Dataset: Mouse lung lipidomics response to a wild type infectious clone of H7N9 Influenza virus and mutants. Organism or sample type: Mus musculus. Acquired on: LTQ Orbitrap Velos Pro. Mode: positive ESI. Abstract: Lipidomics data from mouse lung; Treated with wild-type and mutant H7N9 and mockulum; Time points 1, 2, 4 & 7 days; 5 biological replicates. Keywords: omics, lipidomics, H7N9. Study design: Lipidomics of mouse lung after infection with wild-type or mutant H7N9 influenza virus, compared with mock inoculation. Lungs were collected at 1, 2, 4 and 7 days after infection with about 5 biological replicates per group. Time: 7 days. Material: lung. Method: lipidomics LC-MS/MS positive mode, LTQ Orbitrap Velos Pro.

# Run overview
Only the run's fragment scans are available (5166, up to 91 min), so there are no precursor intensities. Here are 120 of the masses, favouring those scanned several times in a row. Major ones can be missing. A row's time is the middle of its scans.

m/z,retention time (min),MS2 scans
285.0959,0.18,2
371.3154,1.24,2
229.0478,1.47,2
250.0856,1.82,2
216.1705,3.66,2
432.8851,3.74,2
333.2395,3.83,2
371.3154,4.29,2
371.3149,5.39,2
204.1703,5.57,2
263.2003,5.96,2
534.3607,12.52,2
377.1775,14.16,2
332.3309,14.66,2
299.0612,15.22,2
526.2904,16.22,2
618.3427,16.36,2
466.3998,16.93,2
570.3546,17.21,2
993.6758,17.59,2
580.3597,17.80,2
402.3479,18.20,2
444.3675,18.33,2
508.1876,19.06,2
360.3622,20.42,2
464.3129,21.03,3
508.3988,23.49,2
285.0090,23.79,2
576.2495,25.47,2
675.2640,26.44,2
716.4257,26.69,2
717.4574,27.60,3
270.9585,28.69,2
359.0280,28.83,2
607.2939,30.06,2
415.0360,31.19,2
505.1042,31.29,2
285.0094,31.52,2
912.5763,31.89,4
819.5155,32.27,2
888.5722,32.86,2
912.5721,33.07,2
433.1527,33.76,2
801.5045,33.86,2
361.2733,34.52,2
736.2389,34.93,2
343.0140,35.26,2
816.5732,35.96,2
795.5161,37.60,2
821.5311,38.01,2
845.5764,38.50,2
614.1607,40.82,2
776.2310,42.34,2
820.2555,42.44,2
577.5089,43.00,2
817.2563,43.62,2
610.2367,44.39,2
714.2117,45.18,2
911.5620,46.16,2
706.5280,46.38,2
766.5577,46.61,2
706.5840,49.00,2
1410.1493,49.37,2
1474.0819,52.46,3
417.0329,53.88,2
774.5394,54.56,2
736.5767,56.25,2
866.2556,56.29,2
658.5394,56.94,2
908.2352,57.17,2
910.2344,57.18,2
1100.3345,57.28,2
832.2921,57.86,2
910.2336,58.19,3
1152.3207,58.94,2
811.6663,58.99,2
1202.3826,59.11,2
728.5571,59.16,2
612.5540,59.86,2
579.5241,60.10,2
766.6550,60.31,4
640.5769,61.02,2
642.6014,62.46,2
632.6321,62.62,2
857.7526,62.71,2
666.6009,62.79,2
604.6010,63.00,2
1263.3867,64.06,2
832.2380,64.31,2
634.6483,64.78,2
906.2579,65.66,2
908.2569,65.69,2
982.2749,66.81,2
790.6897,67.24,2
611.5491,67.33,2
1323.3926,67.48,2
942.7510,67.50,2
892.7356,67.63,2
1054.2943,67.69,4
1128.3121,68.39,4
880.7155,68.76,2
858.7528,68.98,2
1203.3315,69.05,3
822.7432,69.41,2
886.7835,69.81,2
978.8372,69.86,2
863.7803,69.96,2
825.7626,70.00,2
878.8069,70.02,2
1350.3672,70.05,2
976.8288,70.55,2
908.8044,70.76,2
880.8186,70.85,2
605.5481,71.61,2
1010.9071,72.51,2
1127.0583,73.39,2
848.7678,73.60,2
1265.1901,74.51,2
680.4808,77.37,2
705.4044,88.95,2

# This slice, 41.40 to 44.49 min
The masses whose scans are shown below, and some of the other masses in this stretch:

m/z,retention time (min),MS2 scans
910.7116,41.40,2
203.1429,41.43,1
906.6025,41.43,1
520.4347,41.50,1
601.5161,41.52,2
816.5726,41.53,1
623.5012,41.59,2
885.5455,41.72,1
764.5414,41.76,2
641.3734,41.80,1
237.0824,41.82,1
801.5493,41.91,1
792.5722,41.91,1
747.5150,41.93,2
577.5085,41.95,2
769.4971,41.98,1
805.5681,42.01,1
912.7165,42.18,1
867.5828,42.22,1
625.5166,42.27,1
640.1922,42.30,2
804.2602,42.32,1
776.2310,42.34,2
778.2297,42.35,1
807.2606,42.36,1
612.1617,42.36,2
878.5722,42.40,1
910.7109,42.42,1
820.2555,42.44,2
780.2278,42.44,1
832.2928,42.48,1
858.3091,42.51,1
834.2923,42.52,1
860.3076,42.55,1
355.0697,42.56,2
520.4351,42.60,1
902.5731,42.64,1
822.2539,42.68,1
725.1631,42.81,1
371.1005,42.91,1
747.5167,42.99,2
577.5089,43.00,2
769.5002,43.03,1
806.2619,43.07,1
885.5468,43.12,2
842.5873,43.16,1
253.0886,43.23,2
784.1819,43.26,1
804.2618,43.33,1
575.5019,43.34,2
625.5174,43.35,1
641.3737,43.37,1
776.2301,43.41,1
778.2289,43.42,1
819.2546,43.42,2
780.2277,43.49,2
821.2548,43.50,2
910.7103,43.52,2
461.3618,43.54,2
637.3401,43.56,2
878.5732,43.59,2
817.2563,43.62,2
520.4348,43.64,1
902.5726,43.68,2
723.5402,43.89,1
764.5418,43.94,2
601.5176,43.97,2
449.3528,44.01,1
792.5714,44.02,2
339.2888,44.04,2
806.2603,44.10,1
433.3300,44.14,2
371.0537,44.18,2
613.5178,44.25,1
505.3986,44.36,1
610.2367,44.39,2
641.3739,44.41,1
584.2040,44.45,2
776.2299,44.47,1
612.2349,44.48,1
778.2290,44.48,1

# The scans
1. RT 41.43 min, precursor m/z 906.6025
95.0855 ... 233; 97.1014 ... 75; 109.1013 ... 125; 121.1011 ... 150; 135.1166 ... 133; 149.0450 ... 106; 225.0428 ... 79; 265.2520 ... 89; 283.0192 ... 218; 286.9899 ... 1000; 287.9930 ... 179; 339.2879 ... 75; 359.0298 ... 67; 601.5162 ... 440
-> By mass alone: 135.1166 C10H15+, 121.1011 C9H13+, 109.1013 C8H13+, 97.1014 C7H13+, 95.0855 C7H11+. No formula scored well. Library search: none.

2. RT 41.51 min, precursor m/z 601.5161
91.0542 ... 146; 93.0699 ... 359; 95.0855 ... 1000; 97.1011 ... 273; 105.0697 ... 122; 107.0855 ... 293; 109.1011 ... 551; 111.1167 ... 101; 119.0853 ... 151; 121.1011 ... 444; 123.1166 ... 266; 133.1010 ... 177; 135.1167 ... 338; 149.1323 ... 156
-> Likely formula C39H70O5 ([M+H-H2O]+, ion C39H69O4+). (p = 0.94). Class: Glycerolipids.
Peak formulas, by exact mass: 149.1323 = C11H17+ | 135.1167 = C10H15+ | 133.1010 = C10H13+ | 123.1166 = C9H15+ | 121.1011 = C9H13+ | 119.0853 = C9H11+ | 111.1167 = C8H15+ | 109.1011 = C8H13+ | 107.0855 = C8H11+ | 105.0697 = C8H9+ | 97.1011 = C7H13+ | 95.0855 = C7H11+ | 93.0699 = C7H9+ | 91.0542 = C7H7+

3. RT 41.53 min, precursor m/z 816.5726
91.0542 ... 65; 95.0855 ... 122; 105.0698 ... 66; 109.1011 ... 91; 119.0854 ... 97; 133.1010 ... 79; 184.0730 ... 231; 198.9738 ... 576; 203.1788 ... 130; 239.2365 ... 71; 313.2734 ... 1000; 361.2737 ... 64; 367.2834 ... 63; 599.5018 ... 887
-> Formula only (level 4): ion C44H83NO10P+; adduct uncertain.
Peak formulas, by exact mass: 599.5018 = C39H67O4+ | 367.2834 = C22H39O4+ | 361.2737 = C23H37O3+ | 313.2734 = C19H37O3+ | 239.2365 = C16H31O+ | 203.1788 = C15H23+ | 184.0730 = C5H15NO4P+ | 133.1010 = C10H13+ | 119.0854 = C9H11+ | 109.1011 = C8H13+ | 105.0698 = C8H9+ | 95.0855 = C7H11+ | 91.0542 = C7H7+

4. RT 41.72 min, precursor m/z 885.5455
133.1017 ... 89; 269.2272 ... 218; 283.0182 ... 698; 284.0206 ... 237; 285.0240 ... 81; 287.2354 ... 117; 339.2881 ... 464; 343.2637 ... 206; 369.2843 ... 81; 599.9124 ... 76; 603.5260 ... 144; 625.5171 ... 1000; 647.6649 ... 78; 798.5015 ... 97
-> Ion formula probably C47H82O13P+. (p = 0.67).
Peak formulas, by exact mass: 343.2637 = C23H35O2+ | 339.2881 = C21H39O3+ | 269.2272 = C20H29+ | 133.1017 = C10H13+

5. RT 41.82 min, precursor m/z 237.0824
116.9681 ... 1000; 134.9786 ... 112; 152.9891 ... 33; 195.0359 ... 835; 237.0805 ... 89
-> Likely inorganic or metal-containing ion. (p = 0.93)

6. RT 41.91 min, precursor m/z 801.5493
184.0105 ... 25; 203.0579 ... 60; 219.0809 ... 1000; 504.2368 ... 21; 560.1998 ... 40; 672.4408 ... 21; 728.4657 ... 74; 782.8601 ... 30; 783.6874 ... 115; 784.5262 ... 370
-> Ion formula probably C48H73N4O6+. This ion alone may not settle the call. (p = 0.70).
Peak formulas, by exact mass: 784.5262 = C48H70N3O6+ loss of NH3 | 728.4657 = C44H62N3O6+ loss of C4H11N | 219.0809 = C16H11O+

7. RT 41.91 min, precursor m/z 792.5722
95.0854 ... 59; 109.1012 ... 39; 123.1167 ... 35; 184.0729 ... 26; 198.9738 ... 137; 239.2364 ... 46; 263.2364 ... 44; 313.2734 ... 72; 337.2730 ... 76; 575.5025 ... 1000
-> Ion formula probably C42H83NO10P+.
Peak formulas, by exact mass: 575.5025 = C37H67O4+ | 337.2730 = C21H37O3+ | 313.2734 = C19H37O3+ | 263.2364 = C18H31O+ | 239.2364 = C16H31O+ | 95.0854 = C7H11+

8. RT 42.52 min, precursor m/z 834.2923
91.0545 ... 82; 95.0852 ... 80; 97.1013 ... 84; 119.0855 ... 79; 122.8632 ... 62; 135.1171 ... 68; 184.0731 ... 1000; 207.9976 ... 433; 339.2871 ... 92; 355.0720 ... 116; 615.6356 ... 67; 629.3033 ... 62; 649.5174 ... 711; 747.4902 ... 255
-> By mass alone: 135.1171 C10H15+, 119.0855 C9H11+, 97.1013 C7H13+, 95.0852 C7H11+, 91.0545 C7H7+. No formula scored well. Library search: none.

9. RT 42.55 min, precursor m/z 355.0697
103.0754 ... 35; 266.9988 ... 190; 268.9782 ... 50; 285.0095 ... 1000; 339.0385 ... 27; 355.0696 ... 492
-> Likely siloxane background ion. (p = 0.95)

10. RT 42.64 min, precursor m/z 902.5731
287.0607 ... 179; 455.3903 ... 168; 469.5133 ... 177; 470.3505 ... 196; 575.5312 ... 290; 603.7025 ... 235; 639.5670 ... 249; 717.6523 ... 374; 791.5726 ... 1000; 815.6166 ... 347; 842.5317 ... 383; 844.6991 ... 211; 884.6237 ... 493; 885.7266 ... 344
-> Ion formula probably C47H85NO13P+.

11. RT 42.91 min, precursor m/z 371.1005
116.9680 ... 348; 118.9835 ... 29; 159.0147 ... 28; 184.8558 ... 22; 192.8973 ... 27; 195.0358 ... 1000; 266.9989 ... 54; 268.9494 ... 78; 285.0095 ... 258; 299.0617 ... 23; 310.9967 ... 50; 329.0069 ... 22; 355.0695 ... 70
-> Likely siloxane background ion. A better scan would help confirm this. (p = 0.93)

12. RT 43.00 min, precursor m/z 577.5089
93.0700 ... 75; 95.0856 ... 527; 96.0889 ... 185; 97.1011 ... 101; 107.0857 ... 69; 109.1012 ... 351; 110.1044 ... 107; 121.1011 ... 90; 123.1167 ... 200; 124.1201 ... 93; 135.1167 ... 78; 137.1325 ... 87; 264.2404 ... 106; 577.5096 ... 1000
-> By mass alone: 137.1325 C10H17+, 135.1167 C10H15+, 123.1167 C9H15+, 121.1011 C9H13+, 109.1012 C8H13+, 107.0857 C8H11+, 97.1011 C7H13+, 95.0856 C7H11+, 93.0700 C7H9+. No formula scored well. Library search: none.

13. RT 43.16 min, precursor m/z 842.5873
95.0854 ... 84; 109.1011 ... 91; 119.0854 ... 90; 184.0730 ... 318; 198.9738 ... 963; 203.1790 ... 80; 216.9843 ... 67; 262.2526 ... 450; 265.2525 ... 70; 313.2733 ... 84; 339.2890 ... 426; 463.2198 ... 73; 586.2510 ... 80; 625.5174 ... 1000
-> A weak lead: PC 38:4;O2, C46H84NO10P, [M+H]+. The call may need more than this one scan. (p = 0.55).
Peak formulas, by exact mass: 339.2890 = C21H39O3+ | 313.2733 = C19H37O3+ | 265.2525 = C18H33O+ | 262.2526 = C18H32N+ | 203.1790 = C15H23+ | 184.0730 = C5H15NO4P+ | 119.0854 = C9H11+ | 109.1011 = C8H13+ | 95.0854 = C7H11+

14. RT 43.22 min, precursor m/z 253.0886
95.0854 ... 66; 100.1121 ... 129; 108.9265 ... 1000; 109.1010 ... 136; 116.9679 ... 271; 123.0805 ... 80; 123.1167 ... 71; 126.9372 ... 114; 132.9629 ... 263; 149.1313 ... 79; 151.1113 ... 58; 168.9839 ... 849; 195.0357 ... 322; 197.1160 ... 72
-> By mass alone: 123.1167 C9H15+, 123.0805 C8H11O+, 109.1010 C8H13+, 95.0854 C7H11+. No formula scored well. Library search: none.

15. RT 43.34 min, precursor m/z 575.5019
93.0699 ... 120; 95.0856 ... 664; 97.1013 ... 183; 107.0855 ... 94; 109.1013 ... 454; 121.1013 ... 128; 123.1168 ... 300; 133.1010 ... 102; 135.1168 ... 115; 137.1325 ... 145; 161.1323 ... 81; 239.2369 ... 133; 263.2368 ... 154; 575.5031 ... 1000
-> Ion formula probably C37H67O4+. (p = 0.56).
Peak formulas, by exact mass: 575.5031 = C37H67O4+ precursor | 263.2368 = C18H31O+ | 239.2369 = C16H31O+ | 161.1323 = C12H17+ | 137.1325 = C10H17+ | 135.1168 = C10H15+ | 133.1010 = C10H13+ | 123.1168 = C9H15+ | 121.1013 = C9H13+ | 109.1013 = C8H13+ | 107.0855 = C8H11+ | 97.1013 = C7H13+ | 95.0856 = C7H11+ | 93.0699 = C7H9+

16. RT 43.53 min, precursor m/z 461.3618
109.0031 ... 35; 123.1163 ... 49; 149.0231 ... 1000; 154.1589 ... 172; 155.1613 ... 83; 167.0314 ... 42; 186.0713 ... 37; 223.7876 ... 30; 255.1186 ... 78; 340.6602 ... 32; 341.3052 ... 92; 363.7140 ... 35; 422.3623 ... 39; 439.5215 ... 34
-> Ion formula probably C29H49O4+. This ion alone may not settle the call. (p = 0.68).
Peak formulas, by exact mass: 341.3052 = C21H41O3+ loss of C8H8O | 149.0231 = C8H5O3+ | 123.1163 = C9H15+

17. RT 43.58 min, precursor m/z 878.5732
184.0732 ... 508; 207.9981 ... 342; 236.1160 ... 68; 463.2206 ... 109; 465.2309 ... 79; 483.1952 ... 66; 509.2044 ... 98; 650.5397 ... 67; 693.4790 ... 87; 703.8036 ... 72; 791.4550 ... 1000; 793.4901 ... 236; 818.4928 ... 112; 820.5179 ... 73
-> Ion formula probably C45H85NO13P+.

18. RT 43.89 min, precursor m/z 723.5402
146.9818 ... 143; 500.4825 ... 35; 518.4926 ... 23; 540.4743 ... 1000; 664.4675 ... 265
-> [M+Na]+ of SM 34:2;O2, C39H77N2O6P. (p = 0.98).
Peak formulas, by exact mass: 664.4675 = C36H68NNaO6P+ loss of C3H9N | 540.4743 = C34H63NNaO2+ loss of C5H14NO4P | 146.9818 = C2H5NaO4P+

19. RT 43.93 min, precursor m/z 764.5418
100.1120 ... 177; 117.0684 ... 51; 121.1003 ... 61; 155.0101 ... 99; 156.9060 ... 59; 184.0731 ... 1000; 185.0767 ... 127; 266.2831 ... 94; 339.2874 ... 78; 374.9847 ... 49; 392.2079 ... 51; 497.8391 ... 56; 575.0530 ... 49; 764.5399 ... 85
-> Probably PS 34:0, C40H78NO10P, as [M+H]+. A better scan would help confirm this. (p = 0.90).
Peak formulas, by exact mass: 764.5399 = C40H79NO10P+ precursor | 392.2079 = C21H30NO6+ | 266.2831 = C18H36N+ | 184.0731 = C5H15NO4P+ | 155.0101 = C3H8O5P+ | 121.1003 = C9H13+ | 100.1120 = C6H14N+

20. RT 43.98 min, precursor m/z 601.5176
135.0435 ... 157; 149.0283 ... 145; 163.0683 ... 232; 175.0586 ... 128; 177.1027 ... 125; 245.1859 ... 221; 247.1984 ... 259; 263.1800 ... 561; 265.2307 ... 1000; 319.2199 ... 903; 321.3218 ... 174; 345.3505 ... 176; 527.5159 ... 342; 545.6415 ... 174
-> Ion formula probably C39H69O4+. A better scan would help confirm this.

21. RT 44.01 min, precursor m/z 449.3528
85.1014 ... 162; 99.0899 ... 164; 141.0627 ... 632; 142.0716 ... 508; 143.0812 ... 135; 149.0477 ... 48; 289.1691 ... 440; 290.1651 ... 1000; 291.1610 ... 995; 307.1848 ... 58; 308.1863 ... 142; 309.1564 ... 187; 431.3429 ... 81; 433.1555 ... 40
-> By mass alone: 143.0812 C6H11N2O2+, 85.1014 C6H13+. No formula scored well. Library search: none.

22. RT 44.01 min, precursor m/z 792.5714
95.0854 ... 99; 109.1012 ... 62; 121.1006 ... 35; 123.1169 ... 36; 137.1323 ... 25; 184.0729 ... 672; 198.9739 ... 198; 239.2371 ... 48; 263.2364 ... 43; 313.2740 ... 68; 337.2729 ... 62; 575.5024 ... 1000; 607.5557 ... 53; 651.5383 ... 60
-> By mass alone: 109.1012 C8H13+, 95.0854 C7H11+. No formula scored well. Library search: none.

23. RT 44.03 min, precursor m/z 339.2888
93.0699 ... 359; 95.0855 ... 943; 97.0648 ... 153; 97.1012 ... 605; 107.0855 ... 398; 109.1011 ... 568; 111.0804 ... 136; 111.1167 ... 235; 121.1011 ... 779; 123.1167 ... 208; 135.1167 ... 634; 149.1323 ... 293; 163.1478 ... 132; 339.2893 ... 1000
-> Composition C21H39O3+; not identified further. (p = 1.00).
Peak formulas, by exact mass: 339.2893 = C21H39O3+ precursor | 163.1478 = C12H19+ loss of C9H20O3 | 149.1323 = C11H17+ loss of C10H22O3 | 135.1167 = C10H15+ | 123.1167 = C9H15+ | 121.1011 = C9H13+ | 111.1167 = C8H15+ | 111.0804 = C7H11O+ | 109.1011 = C8H13+ | 107.0855 = C8H11+ | 97.1012 = C7H13+ | 97.0648 = C6H9O+ | 95.0855 = C7H11+ | 93.0699 = C7H9+

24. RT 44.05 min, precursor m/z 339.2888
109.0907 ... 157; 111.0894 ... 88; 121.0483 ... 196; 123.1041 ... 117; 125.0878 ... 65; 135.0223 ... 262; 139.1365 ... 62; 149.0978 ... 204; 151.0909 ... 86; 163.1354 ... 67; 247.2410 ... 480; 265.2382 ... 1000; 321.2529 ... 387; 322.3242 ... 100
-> Ion formula probably C21H39O3+. Some main peaks are unassigned, so the spectrum may be mixed.

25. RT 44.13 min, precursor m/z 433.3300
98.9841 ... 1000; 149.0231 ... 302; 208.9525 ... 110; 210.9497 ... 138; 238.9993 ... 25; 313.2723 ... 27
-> Ion formula probably C27H45O4+. Some main peaks are unassigned, so the spectrum may be mixed.

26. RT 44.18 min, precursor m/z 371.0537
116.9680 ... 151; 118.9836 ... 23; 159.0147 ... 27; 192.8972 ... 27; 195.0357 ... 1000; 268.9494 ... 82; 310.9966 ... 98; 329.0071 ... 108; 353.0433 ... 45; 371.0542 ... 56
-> Likely metal adduct ion. (p = 0.78)

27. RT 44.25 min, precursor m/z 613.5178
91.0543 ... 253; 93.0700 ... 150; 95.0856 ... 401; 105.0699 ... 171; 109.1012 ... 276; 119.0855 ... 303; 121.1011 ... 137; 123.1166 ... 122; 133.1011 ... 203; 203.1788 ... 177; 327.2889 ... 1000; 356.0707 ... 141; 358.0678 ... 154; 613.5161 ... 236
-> Ion formula probably C40H69O4+.
Peak formulas, by exact mass: 613.5161 = C40H69O4+ precursor | 327.2889 = C20H39O3+ | 203.1788 = C15H23+ | 133.1011 = C10H13+ | 123.1166 = C9H15+ | 121.1011 = C9H13+ | 119.0855 = C9H11+ | 109.1012 = C8H13+ | 105.0699 = C8H9+ | 95.0856 = C7H11+ | 93.0700 = C7H9+ | 91.0543 = C7H7+

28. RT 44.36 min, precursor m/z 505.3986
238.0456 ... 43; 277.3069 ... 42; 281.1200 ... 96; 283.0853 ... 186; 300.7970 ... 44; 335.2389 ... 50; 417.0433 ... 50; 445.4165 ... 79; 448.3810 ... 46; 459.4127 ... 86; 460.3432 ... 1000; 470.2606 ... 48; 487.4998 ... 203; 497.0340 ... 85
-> Ion formula probably C30H53N2O4+. (p = 0.54).
Peak formulas, by exact mass: 460.3432 = C28H46NO4+ loss of C2H7N

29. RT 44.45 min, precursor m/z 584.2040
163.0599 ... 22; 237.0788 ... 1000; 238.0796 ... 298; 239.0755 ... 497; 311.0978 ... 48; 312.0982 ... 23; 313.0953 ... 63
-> Ranked ion formulas (unconfirmed): C29H34N3O8S+, score 0.10. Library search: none.

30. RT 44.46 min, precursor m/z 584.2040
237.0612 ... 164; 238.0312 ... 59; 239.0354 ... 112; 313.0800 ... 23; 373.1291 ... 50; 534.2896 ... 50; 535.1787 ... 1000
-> Ranked ion formulas (unconfirmed): C29H34N3O8S+, score 0.09. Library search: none.

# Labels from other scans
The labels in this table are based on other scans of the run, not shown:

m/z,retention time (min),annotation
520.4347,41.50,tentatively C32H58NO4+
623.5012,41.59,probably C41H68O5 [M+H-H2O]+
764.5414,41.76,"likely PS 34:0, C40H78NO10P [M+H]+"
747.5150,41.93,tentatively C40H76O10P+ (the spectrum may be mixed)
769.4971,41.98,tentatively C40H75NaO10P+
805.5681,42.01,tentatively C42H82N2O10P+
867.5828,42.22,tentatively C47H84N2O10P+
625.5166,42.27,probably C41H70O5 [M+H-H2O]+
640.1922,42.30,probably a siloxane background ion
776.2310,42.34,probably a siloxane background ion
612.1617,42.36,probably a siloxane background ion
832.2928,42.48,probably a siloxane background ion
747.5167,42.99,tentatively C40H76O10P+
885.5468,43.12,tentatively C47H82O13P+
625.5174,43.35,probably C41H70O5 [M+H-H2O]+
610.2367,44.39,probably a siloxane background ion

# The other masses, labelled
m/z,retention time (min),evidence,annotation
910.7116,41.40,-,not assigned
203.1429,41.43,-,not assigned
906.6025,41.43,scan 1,not assigned
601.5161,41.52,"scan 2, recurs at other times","probably C39H70O5 [M+H-H2O]+ (perhaps background, or a peak's tail)"
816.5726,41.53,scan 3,C44H83NO10P+
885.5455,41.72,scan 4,tentatively C47H82O13P+
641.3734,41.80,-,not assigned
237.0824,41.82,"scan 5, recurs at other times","probably an inorganic or metal-containing ion (perhaps background, or a peak's tail)"
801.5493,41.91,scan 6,tentatively C48H73N4O6+
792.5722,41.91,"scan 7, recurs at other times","tentatively C42H83NO10P+ (perhaps background, or a peak's tail)"
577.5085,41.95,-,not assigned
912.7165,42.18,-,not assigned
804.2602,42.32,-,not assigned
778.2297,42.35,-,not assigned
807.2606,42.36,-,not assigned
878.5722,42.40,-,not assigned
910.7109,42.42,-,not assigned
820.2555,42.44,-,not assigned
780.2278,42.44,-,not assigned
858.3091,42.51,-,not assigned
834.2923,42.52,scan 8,not assigned
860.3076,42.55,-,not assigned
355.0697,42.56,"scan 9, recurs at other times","probably a siloxane background ion (perhaps background, or a peak's tail)"
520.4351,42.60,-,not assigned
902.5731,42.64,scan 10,tentatively C47H85NO13P+
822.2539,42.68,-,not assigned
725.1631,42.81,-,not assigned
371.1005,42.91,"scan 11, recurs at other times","probably a siloxane background ion (perhaps background, or a peak's tail)"
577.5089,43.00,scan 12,not assigned
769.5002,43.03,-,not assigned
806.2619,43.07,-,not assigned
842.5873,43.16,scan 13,"tentatively PC 38:4;O2, C46H84NO10P [M+H]+"
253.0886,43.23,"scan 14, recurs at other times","not assigned (perhaps background, or a peak's tail)"
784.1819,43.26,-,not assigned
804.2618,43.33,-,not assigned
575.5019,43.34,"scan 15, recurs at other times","tentatively C37H67O4+ (perhaps background, or a peak's tail)"
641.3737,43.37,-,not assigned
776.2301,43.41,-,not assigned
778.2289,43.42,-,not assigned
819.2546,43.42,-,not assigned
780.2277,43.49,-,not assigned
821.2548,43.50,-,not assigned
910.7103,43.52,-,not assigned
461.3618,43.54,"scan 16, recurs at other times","tentatively C29H49O4+ (perhaps background, or a peak's tail)"
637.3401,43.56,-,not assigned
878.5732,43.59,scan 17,tentatively C45H85NO13P+
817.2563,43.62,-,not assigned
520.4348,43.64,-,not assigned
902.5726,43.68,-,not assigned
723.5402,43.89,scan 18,"SM 34:2;O2, C39H77N2O6P [M+Na]+"
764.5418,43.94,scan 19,"likely PS 34:0, C40H78NO10P [M+H]+"
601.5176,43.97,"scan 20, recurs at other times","tentatively C39H69O4+ (perhaps background, or a peak's tail)"
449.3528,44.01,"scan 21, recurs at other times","not assigned (perhaps background, or a peak's tail)"
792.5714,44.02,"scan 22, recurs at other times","not assigned (perhaps background, or a peak's tail)"
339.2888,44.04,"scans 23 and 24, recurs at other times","C21H39O3+ (perhaps background, or a peak's tail)"
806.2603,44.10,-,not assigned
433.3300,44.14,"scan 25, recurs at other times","tentatively C27H45O4+ (the spectrum may be mixed) (perhaps background, or a peak's tail)"
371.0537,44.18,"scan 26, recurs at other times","probably a metal adduct ion (perhaps background, or a peak's tail)"
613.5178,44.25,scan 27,tentatively C40H69O4+
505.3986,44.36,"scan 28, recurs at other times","tentatively C30H53N2O4+ (perhaps background, or a peak's tail)"
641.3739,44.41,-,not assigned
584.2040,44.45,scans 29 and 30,not assigned
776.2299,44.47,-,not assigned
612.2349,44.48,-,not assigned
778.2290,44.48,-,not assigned